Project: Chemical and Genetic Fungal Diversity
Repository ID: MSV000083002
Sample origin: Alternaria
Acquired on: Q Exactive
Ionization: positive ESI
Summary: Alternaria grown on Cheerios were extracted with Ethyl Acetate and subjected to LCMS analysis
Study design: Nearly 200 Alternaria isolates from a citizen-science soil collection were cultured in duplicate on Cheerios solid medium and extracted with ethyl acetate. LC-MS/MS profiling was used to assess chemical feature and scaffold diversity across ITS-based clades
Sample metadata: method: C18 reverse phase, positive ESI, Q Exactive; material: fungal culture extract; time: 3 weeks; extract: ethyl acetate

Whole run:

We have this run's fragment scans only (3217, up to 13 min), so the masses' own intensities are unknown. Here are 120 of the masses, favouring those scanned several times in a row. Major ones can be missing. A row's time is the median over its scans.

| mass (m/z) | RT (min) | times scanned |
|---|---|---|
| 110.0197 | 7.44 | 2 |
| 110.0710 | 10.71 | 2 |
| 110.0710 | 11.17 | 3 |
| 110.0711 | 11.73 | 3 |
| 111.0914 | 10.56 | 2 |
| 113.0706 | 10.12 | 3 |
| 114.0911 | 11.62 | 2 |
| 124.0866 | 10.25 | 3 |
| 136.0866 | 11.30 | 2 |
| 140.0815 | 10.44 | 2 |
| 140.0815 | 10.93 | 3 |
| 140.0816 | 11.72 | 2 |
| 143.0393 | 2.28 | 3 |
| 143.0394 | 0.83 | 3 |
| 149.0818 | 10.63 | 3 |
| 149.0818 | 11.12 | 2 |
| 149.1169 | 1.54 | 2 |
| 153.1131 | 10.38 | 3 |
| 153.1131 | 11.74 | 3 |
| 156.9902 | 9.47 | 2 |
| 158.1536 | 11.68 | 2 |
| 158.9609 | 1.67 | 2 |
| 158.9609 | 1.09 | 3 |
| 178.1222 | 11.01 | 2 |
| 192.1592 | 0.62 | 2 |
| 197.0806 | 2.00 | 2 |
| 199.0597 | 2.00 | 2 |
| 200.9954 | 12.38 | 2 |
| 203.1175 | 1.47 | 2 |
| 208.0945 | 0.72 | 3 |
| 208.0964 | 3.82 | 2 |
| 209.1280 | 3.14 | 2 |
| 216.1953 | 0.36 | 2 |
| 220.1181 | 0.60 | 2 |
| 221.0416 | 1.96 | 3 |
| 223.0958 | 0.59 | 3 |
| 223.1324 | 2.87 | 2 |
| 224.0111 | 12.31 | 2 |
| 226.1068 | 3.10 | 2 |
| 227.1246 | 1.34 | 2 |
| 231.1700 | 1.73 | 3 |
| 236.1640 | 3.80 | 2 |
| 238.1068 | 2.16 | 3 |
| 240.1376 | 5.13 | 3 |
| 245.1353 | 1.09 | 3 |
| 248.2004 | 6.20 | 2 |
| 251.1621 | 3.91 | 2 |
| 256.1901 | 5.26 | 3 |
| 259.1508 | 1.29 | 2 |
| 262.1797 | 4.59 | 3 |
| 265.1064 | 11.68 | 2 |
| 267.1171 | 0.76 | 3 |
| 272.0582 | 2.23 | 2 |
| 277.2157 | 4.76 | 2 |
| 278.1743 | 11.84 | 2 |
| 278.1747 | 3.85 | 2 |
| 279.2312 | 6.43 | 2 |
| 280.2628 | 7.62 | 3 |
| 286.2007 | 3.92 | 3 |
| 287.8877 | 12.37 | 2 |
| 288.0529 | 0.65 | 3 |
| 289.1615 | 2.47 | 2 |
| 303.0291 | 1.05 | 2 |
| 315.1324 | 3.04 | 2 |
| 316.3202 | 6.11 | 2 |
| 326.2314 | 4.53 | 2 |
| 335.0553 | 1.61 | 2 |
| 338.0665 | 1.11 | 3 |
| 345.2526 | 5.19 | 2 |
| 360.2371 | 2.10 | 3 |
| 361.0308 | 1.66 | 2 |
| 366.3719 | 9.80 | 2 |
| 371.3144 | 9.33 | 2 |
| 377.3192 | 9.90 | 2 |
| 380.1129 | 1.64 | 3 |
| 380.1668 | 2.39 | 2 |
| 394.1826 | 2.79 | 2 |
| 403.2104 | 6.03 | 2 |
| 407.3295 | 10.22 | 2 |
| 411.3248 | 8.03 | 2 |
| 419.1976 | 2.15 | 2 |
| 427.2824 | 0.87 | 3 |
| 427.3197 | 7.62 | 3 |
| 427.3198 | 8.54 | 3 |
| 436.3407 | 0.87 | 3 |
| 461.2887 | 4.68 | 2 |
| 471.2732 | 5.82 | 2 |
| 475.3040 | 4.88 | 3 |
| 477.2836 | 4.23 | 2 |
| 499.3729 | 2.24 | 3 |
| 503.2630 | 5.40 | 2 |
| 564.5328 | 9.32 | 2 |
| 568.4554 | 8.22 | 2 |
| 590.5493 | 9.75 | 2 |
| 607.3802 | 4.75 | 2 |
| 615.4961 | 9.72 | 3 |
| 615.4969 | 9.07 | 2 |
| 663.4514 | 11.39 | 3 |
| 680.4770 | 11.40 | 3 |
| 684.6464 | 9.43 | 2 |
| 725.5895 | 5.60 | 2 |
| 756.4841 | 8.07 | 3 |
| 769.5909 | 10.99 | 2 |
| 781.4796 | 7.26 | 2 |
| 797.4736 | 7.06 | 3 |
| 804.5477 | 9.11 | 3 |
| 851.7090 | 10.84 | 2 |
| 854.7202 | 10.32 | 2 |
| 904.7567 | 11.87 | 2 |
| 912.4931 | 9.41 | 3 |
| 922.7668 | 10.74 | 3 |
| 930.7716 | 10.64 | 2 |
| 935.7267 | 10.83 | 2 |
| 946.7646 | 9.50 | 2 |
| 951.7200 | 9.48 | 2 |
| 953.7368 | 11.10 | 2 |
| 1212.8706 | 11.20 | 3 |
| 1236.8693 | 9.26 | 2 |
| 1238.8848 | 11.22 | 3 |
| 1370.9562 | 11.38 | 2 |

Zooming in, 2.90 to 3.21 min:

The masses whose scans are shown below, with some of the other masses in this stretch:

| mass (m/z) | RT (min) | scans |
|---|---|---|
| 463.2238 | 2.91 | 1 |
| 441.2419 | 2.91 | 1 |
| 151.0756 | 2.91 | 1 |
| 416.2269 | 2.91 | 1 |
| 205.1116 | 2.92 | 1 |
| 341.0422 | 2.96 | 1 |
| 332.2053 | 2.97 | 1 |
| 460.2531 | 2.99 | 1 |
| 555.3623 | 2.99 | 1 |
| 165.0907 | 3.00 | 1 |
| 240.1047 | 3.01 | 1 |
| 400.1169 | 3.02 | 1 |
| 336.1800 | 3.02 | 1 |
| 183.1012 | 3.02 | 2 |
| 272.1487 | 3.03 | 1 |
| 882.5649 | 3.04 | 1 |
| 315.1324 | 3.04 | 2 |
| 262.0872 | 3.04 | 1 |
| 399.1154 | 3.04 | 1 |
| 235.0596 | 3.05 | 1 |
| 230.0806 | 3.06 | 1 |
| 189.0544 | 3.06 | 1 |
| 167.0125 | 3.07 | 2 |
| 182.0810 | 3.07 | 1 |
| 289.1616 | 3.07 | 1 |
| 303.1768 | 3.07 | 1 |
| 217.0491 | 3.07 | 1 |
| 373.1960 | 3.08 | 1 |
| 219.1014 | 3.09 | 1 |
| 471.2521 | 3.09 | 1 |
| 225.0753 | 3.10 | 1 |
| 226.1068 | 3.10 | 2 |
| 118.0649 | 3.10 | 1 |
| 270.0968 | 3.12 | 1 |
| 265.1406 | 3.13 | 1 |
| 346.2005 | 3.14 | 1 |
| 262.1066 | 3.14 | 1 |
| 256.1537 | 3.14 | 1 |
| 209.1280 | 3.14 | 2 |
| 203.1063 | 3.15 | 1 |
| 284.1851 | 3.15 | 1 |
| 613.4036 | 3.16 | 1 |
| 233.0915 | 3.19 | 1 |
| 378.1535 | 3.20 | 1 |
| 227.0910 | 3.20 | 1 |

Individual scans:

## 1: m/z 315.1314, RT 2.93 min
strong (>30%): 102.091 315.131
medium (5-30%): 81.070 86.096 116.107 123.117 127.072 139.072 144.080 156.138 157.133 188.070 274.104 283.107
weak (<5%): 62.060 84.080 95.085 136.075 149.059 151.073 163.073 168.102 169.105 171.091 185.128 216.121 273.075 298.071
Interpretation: Low-mass fragments fit 168.102 C9H14NO2+, 157.133 C8H17N2O+, 156.138 C9H18NO+, 144.080 C10H10N+, 136.075 C8H10NO+, 123.117 C9H15+, 116.107 C6H14NO+, 102.091 C5H12NO+, 95.085 C7H11+, 86.096 C5H12N+, 84.080 C5H10N+, 81.070 C6H9+, 62.060 C2H8NO+. No formula scored well. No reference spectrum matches.

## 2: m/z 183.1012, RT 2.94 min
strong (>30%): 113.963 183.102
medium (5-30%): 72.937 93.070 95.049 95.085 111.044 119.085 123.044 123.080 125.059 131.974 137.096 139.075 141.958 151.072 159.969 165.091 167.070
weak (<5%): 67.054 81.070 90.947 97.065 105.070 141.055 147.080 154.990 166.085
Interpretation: C10H15O3+; most likely C10H14O3 as [M+H]+. No structure assigned. Estimated probability 0.78.
Assigned peaks: 183.102: C10H15O3+ (precursor); 167.070: C9H11O3+ (CH4 lost); 165.091: C10H13O2+ (H2O lost); 147.080: C10H11O+ (2 H2O lost); 141.055: C7H9O3+ (C3H6 lost); 139.075: C8H11O2+ (C2H4O lost); 137.096: C9H13O+ (CH2O2 lost); 125.059: C7H9O2+ (C3H6O lost); 123.080: C8H11O+ (C2H4O2 lost); 123.044: C7H7O2+ (C3H8O lost); 119.085: C9H11+ (CH2O2 + H2O lost); 111.044: C6H7O2+ (C4H8O lost); 105.070: C8H9+ (C2H6O3 lost); 97.065: C6H9O+ (C4H6O2 lost); 95.085: C7H11+ (C3H4O3 lost); 95.049: C6H7O+ (C4H8O2 lost); 93.070: C7H9+ (C3H6O3 lost); 81.070: C6H9+ (C4H6O3 lost); 67.054: C5H7+ (C5H8O3 lost)

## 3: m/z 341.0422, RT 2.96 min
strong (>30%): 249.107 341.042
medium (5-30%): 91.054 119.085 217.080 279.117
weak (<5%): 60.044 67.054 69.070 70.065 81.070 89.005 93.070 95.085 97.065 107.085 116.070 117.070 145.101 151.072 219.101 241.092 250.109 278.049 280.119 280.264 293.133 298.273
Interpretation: Low-mass fragments fit 145.101 C11H13+, 119.085 C9H11+, 117.070 C9H9+, 116.070 C5H10NO2+, 95.085 C7H11+, 91.054 C7H7+, 70.065 C4H8N+. No formula scored well. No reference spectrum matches.

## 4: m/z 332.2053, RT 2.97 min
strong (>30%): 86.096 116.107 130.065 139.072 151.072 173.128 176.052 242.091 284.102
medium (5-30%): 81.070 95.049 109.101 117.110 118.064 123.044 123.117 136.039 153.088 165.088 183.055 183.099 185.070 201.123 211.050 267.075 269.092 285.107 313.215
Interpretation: Ion formula probably C16H30NO6+. This scan alone may not settle the call. Much of the strong signal is not assigned to this ion.

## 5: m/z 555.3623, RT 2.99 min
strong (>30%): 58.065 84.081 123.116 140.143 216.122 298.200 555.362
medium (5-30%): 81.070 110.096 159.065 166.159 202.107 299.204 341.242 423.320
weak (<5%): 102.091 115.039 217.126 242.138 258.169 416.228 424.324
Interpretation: C29H51N2O8+; most likely C29H50N2O8 as [M+H]+. No structure assigned. Estimated probability 0.90.
Assigned peaks: 555.362: C29H51N2O8+ (precursor); 423.320: C24H43N2O4+ (C5H8O4 lost); 416.228: C20H34NO8+ (C9H17N lost); 341.242: C18H33N2O4+; 298.200: C16H28NO4+; 258.169: C13H24NO4+; 242.138: C12H20NO4+; 216.122: C10H18NO4+; 202.107: C9H16NO4+; 166.159: C11H20N+; 159.065: C7H11O4+; 140.143: C9H18N+; 123.116: C9H15+; 115.039: C5H7O3+; 110.096: C7H12N+; 102.091: C5H12NO+; 84.081: C5H10N+; 81.070: C6H9+; 58.065: C3H8N+

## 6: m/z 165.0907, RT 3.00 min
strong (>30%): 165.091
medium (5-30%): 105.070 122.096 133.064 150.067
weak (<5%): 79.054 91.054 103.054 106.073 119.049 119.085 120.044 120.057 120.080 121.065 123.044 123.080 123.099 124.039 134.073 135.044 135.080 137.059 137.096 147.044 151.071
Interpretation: The ion is C10H13O2+. Estimated probability 0.99.
Assigned peaks: 165.091: C10H13O2+ (precursor); 150.067: C9H10O2+•; 137.096: C9H13O+ (CO lost); 137.059: C8H9O2+ (C2H4 lost); 135.080: C9H11O+ (CH2O lost); 135.044: C8H7O2+ (C2H6 lost); 134.073: C9H10O+•; 133.064: C9H9O+ (CH4O lost); 123.080: C8H11O+ (C2H2O lost); 123.044: C7H7O2+ (C3H6 lost); 121.065: C8H9O+ (C2H4O lost); 119.085: C9H11+ (CH2O2 lost); 119.049: C8H7O+ (C2H6O lost); 105.070: C8H9+ (C2H4O2 lost); 103.054: C8H7+ (C2H6O2 lost); 91.054: C7H7+ (C3H6O2 lost); 79.054: C6H7+ (C4H6O2 lost)

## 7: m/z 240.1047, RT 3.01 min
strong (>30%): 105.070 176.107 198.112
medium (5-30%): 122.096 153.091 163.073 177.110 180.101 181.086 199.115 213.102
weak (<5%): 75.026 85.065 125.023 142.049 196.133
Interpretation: C12H18NO2S+; most likely C12H17NO2S as [M+H]+. No structure assigned. Estimated probability 0.96. Likely class: Benzene and substituted derivatives.
Structure candidates for C12H17NO2S [M+H]+, most likely first: C[S+]([O-])CCC(=O)NCCc1ccccc1 (in silico), p=19%; none of these, p=81%
Assigned peaks: 196.133: C11H18NO2+ (CS lost); 180.101: C10H14NO2+ (C2H4S lost); 176.107: C11H14NO+ (CH4OS lost); 153.091: C9H13O2+ (C3H5NS lost); 122.096: C8H12N+ (C4H6O2S lost); 105.070: C8H9+ (C4H9NO2S lost); 85.065: C5H9O+ (C7H9NOS lost); 75.026: C3H7S+ (C9H11NO2 lost)

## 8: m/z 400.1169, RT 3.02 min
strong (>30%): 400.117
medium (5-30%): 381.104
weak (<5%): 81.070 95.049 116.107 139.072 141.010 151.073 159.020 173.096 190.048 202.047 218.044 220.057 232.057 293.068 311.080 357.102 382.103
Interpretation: Low-mass fragments fit 116.107 C6H14NO+, 95.049 C6H7O+, 81.070 C6H9+. No formula scored well. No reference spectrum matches.

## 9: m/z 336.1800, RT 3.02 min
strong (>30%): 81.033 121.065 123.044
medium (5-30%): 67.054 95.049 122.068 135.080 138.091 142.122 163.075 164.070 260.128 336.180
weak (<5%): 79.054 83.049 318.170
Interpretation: C18H26NO5+; most likely C18H25NO5 as [M+H]+. No structure assigned. Estimated probability 0.87. Likely class: Phenols.
Assigned peaks: 336.180: C18H26NO5+ (precursor); 318.170: C18H24NO4+ (H2O lost); 260.128: C15H18NO3+ (C3H8O2 lost); 164.070: C9H10NO2+ (C9H16O3 lost); 163.075: C10H11O2+ (C8H15NO3 lost); 142.122: C8H16NO+ (C10H10O4 lost); 138.091: C8H12NO+ (C10H14O4 lost); 135.080: C9H11O+; 123.044: C7H7O2+; 121.065: C8H9O+; 95.049: C6H7O+; 83.049: C5H7O+; 81.033: C5H5O+; 79.054: C6H7+; 67.054: C5H7+

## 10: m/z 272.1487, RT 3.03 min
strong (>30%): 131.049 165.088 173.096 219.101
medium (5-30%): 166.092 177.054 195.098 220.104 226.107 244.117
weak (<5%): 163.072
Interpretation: C13H22NO5+; most likely C13H18O5 as [M+NH4]+. No structure assigned. Estimated probability 0.78.
Structure candidates for C13H18O5 [M+NH4]+, most likely first: Stachyline E, CC(C)(O)C(O)COc1ccc(CC(=O)O)cc1, p=19%; none of these, p=81%
Assigned peaks: 244.117: C11H18NO5+ (C2H4 lost); 226.107: C11H16NO4+ (C2H6O lost); 219.101: C13H15O3+ (2 H2O + NH3 lost); 177.054: C10H9O3+; 173.096: C12H13O+; 131.049: C9H7O+

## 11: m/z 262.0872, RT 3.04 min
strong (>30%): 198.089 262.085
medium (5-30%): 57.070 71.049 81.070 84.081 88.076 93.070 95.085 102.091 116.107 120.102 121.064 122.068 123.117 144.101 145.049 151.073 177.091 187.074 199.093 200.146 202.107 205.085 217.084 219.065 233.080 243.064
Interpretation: Elutes with scan 7, and together they fit one molecule, C12H17NO2S, as [M+H]+ there and [M+Na]+ here. Without that clue: Low-mass fragments fit 121.064 C8H9O+, 120.102 C5H14NO2+, 116.107 C6H14NO+, 102.091 C5H12NO+, 95.085 C7H11+, 93.070 C7H9+, 88.076 C4H10NO+, 84.081 C5H10N+, 81.070 C6H9+, 71.049 C4H7O+, 57.070 C4H9+. No formula scored well. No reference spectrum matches.

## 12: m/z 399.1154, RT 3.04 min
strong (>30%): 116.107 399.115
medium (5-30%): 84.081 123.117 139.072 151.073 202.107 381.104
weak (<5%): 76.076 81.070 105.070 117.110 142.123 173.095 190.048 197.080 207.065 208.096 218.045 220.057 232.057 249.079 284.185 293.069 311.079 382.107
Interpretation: Neutral losses: H2O to 381.104. Low-mass fragments fit 123.117 C9H15+, 116.107 C6H14NO+, 105.070 C8H9+, 84.081 C5H10N+, 81.070 C6H9+, 76.076 C3H10NO+. Candidate ion formulas, none certain: C18H20N2NaO7+, score 0.38. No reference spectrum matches.

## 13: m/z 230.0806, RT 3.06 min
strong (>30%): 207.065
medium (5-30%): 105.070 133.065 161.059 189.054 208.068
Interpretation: The ion is C13H12NO3+. Another ion of the same compound would help confirm this. Much of the strong signal is not assigned to this ion.

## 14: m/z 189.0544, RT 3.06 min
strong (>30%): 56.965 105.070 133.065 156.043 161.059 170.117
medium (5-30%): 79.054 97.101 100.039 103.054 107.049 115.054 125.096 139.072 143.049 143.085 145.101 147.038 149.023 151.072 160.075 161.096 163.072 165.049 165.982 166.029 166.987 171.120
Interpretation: The ion is C11H9O3+.

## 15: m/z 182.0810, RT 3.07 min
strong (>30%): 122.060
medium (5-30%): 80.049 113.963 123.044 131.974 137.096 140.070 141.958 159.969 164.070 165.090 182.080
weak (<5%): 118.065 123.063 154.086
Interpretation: C9H12NO3+; most likely C9H11NO3 as [M+H]+. No structure assigned. Estimated probability 0.98.
Assigned peaks: 182.080: C9H12NO3+ (precursor); 164.070: C9H10NO2+ (H2O lost); 154.086: C8H12NO2+ (CO lost); 140.070: C7H10NO2+ (C2H2O lost); 123.044: C7H7O2+ (C2H5NO lost); 122.060: C7H8NO+ (C2H4O2 lost); 118.065: C8H8N+ (CH2O2 + H2O lost); 80.049: C5H6N+ (C4H6O3 lost)

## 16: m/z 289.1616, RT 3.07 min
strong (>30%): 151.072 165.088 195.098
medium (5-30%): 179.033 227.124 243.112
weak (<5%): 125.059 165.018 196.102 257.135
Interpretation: C10H21N6O4+; most likely C10H20N6O4 as [M+H]+. No structure assigned. Estimated probability 0.94. Likely class: Organooxygen compounds.
Structure candidates for C10H20N6O4 [M+H]+, most likely first: COCN(CO)c1nc(N)nc(N(COC)COC)n1, p=50%; COCNc1nc(NCOC)nc(N(CO)COC)n1, p=13%; none of these, p=37%
Assigned peaks: 257.135: C9H17N6O3+ (CH4O lost); 227.124: C8H15N6O2+ (C2H6O2 lost); 195.098: C7H11N6O+

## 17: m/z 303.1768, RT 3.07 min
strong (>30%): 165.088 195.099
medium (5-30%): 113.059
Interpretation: The ion is C11H23N6O4+. Estimated probability 0.90.
Assigned peaks: 165.088: C6H9N6+; 113.059: C6H9O2+ (C5H14N6O2 lost)

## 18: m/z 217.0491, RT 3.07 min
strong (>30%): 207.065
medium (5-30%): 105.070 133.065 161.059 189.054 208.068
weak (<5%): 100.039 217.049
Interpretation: The ion is C12H9O4+. Much of the strong signal is not assigned to this ion.

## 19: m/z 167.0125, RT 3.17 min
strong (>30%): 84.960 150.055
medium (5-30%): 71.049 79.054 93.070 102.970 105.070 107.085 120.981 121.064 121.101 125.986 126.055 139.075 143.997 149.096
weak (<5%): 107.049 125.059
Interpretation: Likely calcium adduct ion: CaC5H7N2O2+. Estimated probability 0.54.

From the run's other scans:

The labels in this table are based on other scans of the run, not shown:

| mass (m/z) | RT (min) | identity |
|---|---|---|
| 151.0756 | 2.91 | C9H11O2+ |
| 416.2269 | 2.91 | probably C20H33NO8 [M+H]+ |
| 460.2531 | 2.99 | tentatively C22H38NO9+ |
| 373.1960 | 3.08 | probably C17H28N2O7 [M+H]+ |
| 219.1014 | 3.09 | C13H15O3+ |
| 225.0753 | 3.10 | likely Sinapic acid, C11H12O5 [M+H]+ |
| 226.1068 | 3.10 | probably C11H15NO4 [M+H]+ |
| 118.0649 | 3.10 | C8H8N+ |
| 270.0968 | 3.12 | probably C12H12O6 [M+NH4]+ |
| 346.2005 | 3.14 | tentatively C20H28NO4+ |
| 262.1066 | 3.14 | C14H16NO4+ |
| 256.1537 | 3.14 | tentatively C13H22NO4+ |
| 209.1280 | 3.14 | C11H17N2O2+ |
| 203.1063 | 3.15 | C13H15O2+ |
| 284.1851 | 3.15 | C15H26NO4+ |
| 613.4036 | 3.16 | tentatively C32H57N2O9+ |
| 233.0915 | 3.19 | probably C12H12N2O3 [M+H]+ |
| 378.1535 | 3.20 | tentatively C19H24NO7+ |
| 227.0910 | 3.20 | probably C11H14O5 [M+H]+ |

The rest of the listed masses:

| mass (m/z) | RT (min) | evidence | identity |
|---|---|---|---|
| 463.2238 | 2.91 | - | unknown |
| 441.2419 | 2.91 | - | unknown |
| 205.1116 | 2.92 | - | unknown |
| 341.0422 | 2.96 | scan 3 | unknown |
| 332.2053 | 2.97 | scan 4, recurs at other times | tentatively C16H30NO6+ (the spectrum may be mixed) (perhaps background, or a peak's tail) |
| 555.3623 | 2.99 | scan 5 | probably C29H50N2O8 [M+H]+ |
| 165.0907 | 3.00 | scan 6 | C10H13O2+ |
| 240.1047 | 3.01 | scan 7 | probably C12H17NO2S [M+H]+ |
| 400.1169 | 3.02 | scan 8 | unknown |
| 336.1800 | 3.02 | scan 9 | probably C18H25NO5 [M+H]+ |
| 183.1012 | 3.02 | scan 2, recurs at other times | probably C10H14O3 [M+H]+ (perhaps background, or a peak's tail) |
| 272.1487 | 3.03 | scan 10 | probably C13H18O5 [M+NH4]+ |
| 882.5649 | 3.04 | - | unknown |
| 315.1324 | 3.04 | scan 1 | unknown |
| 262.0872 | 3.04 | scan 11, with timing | probably [M+Na]+ of the molecule that gives 240.1047 (C12H17NO2S) |
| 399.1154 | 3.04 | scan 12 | unknown |
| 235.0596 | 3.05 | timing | probably [M+H-H2O]+ of the molecule that gives 270.0968 (C12H12O6) |
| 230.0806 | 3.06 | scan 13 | probably C13H12NO3+ (the spectrum may be mixed) |
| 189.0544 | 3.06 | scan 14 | probably C11H9O3+ |
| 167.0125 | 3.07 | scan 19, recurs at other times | probably a calcium adduct ion (perhaps background, or a peak's tail) |
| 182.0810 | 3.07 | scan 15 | probably C9H11NO3 [M+H]+ |
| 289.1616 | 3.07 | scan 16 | probably C10H20N6O4 [M+H]+ |
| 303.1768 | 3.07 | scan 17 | C11H23N6O4+ |
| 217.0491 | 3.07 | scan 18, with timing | probably [M+H-2H2O]+ of the molecule that gives 270.0968 (C12H12O6) |
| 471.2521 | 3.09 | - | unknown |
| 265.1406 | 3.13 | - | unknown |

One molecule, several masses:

- At 3.01 min, 2 masses probably come from one molecule, C12H17NO2S: 240.1047 [M+H]+ and 262.0872 [M+Na]+.
- At 3.12 min, 3 masses probably come from one molecule, C12H12O6: 270.0968 [M+NH4]+, 235.0596 [M+H-H2O]+ and 217.0491 [M+H-2H2O]+.